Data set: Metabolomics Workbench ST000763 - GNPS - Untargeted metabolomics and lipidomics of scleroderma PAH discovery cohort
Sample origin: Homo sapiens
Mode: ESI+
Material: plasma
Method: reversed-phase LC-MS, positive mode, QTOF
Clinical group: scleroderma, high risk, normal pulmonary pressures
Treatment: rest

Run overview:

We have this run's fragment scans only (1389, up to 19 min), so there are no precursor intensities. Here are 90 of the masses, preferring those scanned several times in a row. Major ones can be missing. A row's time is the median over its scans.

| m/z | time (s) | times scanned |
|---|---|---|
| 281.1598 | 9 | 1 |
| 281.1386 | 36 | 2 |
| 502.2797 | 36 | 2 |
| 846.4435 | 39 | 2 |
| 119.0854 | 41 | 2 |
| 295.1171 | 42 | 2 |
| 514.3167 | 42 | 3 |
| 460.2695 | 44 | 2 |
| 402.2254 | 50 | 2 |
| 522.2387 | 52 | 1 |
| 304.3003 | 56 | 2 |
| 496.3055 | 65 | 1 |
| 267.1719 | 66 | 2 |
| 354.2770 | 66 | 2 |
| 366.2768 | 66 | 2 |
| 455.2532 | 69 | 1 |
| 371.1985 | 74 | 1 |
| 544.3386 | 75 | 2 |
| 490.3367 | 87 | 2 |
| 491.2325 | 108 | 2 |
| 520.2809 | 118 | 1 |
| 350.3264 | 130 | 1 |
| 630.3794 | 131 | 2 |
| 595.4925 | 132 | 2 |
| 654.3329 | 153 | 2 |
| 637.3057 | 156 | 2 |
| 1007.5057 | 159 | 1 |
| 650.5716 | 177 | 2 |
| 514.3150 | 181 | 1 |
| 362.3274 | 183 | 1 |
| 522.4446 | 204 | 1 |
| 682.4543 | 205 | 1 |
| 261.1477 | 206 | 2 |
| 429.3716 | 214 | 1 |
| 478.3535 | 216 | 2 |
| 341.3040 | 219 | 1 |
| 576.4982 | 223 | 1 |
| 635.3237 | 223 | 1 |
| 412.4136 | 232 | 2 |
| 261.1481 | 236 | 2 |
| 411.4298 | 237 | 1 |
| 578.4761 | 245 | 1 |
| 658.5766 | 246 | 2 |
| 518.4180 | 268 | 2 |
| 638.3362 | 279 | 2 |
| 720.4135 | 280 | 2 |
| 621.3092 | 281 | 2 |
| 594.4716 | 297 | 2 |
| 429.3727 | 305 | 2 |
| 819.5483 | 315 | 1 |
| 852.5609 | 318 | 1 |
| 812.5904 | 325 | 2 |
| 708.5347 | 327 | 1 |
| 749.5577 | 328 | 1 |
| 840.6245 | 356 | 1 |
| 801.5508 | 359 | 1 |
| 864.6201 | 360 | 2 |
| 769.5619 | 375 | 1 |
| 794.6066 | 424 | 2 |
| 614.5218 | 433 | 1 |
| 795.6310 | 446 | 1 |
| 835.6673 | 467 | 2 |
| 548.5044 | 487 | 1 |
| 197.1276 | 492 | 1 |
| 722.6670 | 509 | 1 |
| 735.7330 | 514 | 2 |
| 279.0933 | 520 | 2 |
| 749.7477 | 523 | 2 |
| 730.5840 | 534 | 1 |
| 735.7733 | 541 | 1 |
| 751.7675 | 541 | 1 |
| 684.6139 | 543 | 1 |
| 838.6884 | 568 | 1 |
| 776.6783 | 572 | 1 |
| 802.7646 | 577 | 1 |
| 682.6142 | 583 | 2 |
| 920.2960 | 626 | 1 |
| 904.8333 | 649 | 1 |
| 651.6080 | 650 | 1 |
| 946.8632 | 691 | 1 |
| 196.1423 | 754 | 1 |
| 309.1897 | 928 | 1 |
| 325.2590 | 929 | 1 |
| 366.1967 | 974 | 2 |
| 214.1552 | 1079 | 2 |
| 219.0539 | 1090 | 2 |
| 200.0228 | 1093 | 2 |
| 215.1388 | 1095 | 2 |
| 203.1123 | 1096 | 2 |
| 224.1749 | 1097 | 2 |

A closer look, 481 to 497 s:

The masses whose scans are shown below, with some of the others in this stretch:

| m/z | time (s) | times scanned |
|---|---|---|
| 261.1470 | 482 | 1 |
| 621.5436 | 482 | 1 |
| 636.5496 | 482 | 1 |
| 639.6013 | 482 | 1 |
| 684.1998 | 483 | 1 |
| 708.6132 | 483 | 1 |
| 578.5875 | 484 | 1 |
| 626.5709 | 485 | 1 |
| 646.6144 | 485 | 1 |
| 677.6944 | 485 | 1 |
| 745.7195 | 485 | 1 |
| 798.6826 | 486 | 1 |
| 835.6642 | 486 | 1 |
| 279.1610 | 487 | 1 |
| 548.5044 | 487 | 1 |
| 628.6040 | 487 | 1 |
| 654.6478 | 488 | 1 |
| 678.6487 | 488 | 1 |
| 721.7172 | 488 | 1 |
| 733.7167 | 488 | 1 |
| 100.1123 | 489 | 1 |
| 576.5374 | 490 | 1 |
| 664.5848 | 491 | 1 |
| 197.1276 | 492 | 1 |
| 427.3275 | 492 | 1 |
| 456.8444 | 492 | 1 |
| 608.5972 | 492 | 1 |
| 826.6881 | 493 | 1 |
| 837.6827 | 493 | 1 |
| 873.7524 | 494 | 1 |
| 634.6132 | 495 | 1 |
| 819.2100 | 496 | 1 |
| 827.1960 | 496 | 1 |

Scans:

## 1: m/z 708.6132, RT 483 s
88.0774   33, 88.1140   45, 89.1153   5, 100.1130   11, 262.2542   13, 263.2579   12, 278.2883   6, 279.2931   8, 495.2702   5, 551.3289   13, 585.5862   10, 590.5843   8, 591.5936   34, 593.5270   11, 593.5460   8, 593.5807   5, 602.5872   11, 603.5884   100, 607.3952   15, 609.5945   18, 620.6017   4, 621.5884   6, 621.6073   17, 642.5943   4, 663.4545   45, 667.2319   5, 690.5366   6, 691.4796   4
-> Best ion formula, uncertain: C43H82NO6+. The call may need more than this one scan.

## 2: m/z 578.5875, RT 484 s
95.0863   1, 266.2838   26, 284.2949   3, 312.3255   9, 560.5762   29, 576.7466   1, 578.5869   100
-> The ion is C38H76NO2+. Estimated probability 1.00.
Fragment ions: 578.5869 = precursor | 560.5762 = C38H74NO+ (loss of H2O) | 312.3255 = C20H42NO+ | 284.2949 = C18H38NO+ | 266.2838 = C18H36N+

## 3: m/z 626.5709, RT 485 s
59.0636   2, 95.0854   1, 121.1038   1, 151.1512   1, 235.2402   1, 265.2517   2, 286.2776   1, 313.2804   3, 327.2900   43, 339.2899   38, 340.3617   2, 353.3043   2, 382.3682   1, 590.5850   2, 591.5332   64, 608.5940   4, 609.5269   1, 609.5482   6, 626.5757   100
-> DG 17:0_18:1, C38H72O5, [M+NH4]+; diacylglycerol by its class-specific fragments. Double-bond positions are not determined.
Fragment ions: 626.5757 = precursor | 609.5482 = C38H73O5+ (loss of NH3) | 591.5332 = C38H71O4+ (loss of H2O + NH3) | 339.2899 = C21H39O3+ | 327.2900 = C20H39O3+

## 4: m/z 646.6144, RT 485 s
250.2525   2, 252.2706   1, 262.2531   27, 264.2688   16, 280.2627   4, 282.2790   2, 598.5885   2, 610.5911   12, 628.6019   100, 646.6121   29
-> The ion is C42H80NO3+. Estimated probability 0.99. Class: Sphingolipids.
Fragment ions: 646.6121 = precursor | 628.6019 = C42H78NO2+ (loss of H2O) | 610.5911 = C42H76NO+ (loss of 2 H2O) | 280.2627 = C18H34NO+ | 264.2688 = C18H34N+ | 262.2531 = C18H32N+

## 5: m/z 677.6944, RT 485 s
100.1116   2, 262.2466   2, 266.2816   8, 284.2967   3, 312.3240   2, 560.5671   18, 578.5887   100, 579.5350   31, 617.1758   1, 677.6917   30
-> Reads as inorganic or metal-containing ion. Estimated probability 0.80.

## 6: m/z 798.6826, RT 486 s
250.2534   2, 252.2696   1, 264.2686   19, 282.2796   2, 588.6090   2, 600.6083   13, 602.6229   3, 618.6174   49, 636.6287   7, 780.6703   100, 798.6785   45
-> Ion C47H92NO8+, likely [M+H]+ of C47H91NO8; structure open. Estimated probability 1.00.
Fragment ions: 798.6785 = precursor | 780.6703 = C47H90NO7+ (loss of H2O) | 636.6287 = C41H82NO3+ | 618.6174 = C41H80NO2+ | 600.6083 = C41H78NO+ | 264.2686 = C18H34N+

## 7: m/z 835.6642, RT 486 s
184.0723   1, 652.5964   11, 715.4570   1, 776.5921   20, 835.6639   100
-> [M+Na]+ of SM 42:2;O2, C47H93N2O6P. Estimated probability 0.95.
Fragment ions: 835.6639 = precursor | 776.5921 = C44H84NNaO6P+ (loss of C3H9N)

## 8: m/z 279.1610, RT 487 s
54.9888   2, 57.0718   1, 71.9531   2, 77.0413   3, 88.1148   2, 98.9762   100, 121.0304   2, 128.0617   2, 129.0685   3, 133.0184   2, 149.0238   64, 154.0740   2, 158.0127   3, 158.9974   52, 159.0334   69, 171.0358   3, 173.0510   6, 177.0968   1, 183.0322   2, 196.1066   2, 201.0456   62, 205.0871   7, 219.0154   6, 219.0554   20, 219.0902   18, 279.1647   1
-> Reads as calcium adduct ion (CaC10H27N2O4+). Estimated probability 0.73.

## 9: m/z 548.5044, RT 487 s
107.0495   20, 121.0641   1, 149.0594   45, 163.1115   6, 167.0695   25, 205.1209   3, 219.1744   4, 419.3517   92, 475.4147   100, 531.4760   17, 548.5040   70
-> [M+NH4]+ of C35H62O3; probably Irganox 1076, CCCCCCCCCCCCCCCCCCOC(=O)CCc1cc(C(C)(C)C)c(O)c(C(C)(C)C)c1 or a near isomer. Estimated probability 0.87. Class: Fatty Acyls.
Fragment ions: 548.5040 = precursor | 531.4760 = C35H63O3+ (loss of NH3) | 475.4147 = C31H55O3+ (loss of C4H11N) | 419.3517 = C27H47O3+ | 163.1115 = C11H15O+ | 149.0594 = C9H9O2+ | 107.0495 = C7H7O+
Chance of each structure for C35H62O3 [M+NH4]+: Irganox 1076, CCCCCCCCCCCCCCCCCCOC(=O)CCc1cc(C(C)(C)C)c(O)c(C(C)(C)C)c1: 39% | octadecyl 3-(2,3-ditert-butyl-4-hydroxyphenyl)propanoate, CCCCCCCCCCCCCCCCCCOC(=O)CCc1ccc(O)c(C(C)(C)C)c1C(C)(C)C: 3% | something else: 58%

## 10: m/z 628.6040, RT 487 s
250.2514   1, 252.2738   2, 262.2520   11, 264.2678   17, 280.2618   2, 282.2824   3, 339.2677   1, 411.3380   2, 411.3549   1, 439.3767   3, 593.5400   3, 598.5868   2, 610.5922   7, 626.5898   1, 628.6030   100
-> Best ion formula, uncertain: C42H78NO2+. This scan alone may not settle the call. Estimated probability 0.90.
Fragment ions: 628.6030 = precursor | 610.5922 = C42H76NO+ (loss of H2O) | 264.2678 = C18H34N+ | 262.2520 = C18H32N+

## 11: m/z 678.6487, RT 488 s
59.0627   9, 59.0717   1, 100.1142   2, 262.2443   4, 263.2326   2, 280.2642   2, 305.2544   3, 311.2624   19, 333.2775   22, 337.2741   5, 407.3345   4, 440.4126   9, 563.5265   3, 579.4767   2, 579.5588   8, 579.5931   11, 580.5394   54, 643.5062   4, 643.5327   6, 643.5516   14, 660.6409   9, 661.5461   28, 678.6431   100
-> Reads as inorganic or metal-containing ion. This scan alone may not settle the call. Estimated probability 0.75.

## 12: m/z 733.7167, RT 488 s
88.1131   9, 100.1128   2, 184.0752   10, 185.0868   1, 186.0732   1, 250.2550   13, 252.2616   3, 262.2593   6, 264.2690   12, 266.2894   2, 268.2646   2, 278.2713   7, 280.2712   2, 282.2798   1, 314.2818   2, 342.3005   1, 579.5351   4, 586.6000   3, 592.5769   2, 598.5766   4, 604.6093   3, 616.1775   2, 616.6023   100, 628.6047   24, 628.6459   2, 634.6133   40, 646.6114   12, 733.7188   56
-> Ranked ion formulas (unconfirmed): C47H93N2O3+ 0.18. Small ions: 88.1131 C5H14N+.

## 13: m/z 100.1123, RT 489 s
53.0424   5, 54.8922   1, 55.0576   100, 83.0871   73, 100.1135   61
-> The ion is C6H14N+.

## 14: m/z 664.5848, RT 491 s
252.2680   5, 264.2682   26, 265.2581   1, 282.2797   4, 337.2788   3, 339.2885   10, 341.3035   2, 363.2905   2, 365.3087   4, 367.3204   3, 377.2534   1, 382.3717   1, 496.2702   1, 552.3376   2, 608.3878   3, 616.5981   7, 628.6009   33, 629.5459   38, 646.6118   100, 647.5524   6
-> Best ion formula, uncertain: C41H78NO5+. This scan alone may not settle the call. Much of the strong signal is not assigned to this ion.

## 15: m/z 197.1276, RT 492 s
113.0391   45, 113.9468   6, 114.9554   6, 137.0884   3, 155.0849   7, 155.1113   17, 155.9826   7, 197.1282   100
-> Unknown.

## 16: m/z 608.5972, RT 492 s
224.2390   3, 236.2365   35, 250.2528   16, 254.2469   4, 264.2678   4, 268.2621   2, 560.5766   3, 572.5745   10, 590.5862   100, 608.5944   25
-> Tentatively the lipid Cer 39:1;O2 (C39H77NO3, [M+H]+). Estimated probability 0.62.
Fragment ions: 608.5944 = precursor | 590.5862 = C39H76NO2+ (loss of H2O) | 572.5745 = C39H74NO+ (loss of 2 H2O) | 264.2678 = C18H34N+ | 254.2469 = C16H32NO+ | 250.2528 = C17H32N+ | 236.2365 = C16H30N+

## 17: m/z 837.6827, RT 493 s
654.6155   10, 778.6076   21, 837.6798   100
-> Probably SM 42:1;O2, C47H95N2O6P, as [M+Na]+. Estimated probability 0.86.
Fragment ions: 837.6798 = precursor | 778.6076 = C44H86NNaO6P+ (loss of C3H9N)

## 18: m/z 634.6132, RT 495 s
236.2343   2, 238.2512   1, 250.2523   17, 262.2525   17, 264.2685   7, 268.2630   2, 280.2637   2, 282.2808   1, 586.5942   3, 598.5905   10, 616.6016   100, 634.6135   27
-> Ion C41H80NO3+, likely [M+H]+ of C41H79NO3; structure open. Estimated probability 0.99.
Fragment ions: 634.6135 = precursor | 616.6016 = C41H78NO2+ (loss of H2O) | 598.5905 = C41H76NO+ (loss of 2 H2O) | 264.2685 = C18H34N+ | 262.2525 = C18H32N+ | 250.2523 = C17H32N+

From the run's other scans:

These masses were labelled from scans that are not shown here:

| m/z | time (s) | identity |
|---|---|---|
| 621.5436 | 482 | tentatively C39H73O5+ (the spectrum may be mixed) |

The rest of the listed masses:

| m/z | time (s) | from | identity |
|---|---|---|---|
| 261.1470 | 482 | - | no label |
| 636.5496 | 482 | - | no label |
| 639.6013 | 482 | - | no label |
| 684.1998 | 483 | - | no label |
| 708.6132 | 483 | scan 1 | tentatively C43H82NO6+ |
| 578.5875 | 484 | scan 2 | C38H76NO2+ |
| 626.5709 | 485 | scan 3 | DG 17:0_18:1, C38H72O5 [M+NH4]+ |
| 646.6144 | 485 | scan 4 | C42H80NO3+ |
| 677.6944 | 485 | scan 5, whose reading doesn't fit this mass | no label |
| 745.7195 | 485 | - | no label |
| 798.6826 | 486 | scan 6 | probably C47H91NO8 [M+H]+ |
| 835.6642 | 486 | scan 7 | SM 42:2;O2, C47H93N2O6P [M+Na]+ |
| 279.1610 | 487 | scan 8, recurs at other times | probably a calcium adduct ion (perhaps background, or a peak's tail) |
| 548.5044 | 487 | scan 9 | likely Irganox 1076 or an isomer, C35H62O3 [M+NH4]+, usually a lab contaminant |
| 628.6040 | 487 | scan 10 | tentatively C42H78NO2+ |
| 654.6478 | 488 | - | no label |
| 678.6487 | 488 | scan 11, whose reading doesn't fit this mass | no label |
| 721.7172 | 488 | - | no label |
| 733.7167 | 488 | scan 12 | no label |
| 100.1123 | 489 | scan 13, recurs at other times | probably C6H14N+ (perhaps background, or a peak's tail) |
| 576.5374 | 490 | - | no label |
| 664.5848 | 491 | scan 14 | tentatively C41H78NO5+ (the spectrum may be mixed) |
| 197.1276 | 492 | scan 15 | no label |
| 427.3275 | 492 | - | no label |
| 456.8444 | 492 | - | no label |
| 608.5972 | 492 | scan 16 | tentatively Cer 39:1;O2, C39H77NO3 [M+H]+ |
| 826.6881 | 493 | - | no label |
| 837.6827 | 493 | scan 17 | likely SM 42:1;O2, C47H95N2O6P [M+Na]+ |
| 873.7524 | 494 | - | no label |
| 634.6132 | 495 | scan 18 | probably C41H79NO3 [M+H]+ |
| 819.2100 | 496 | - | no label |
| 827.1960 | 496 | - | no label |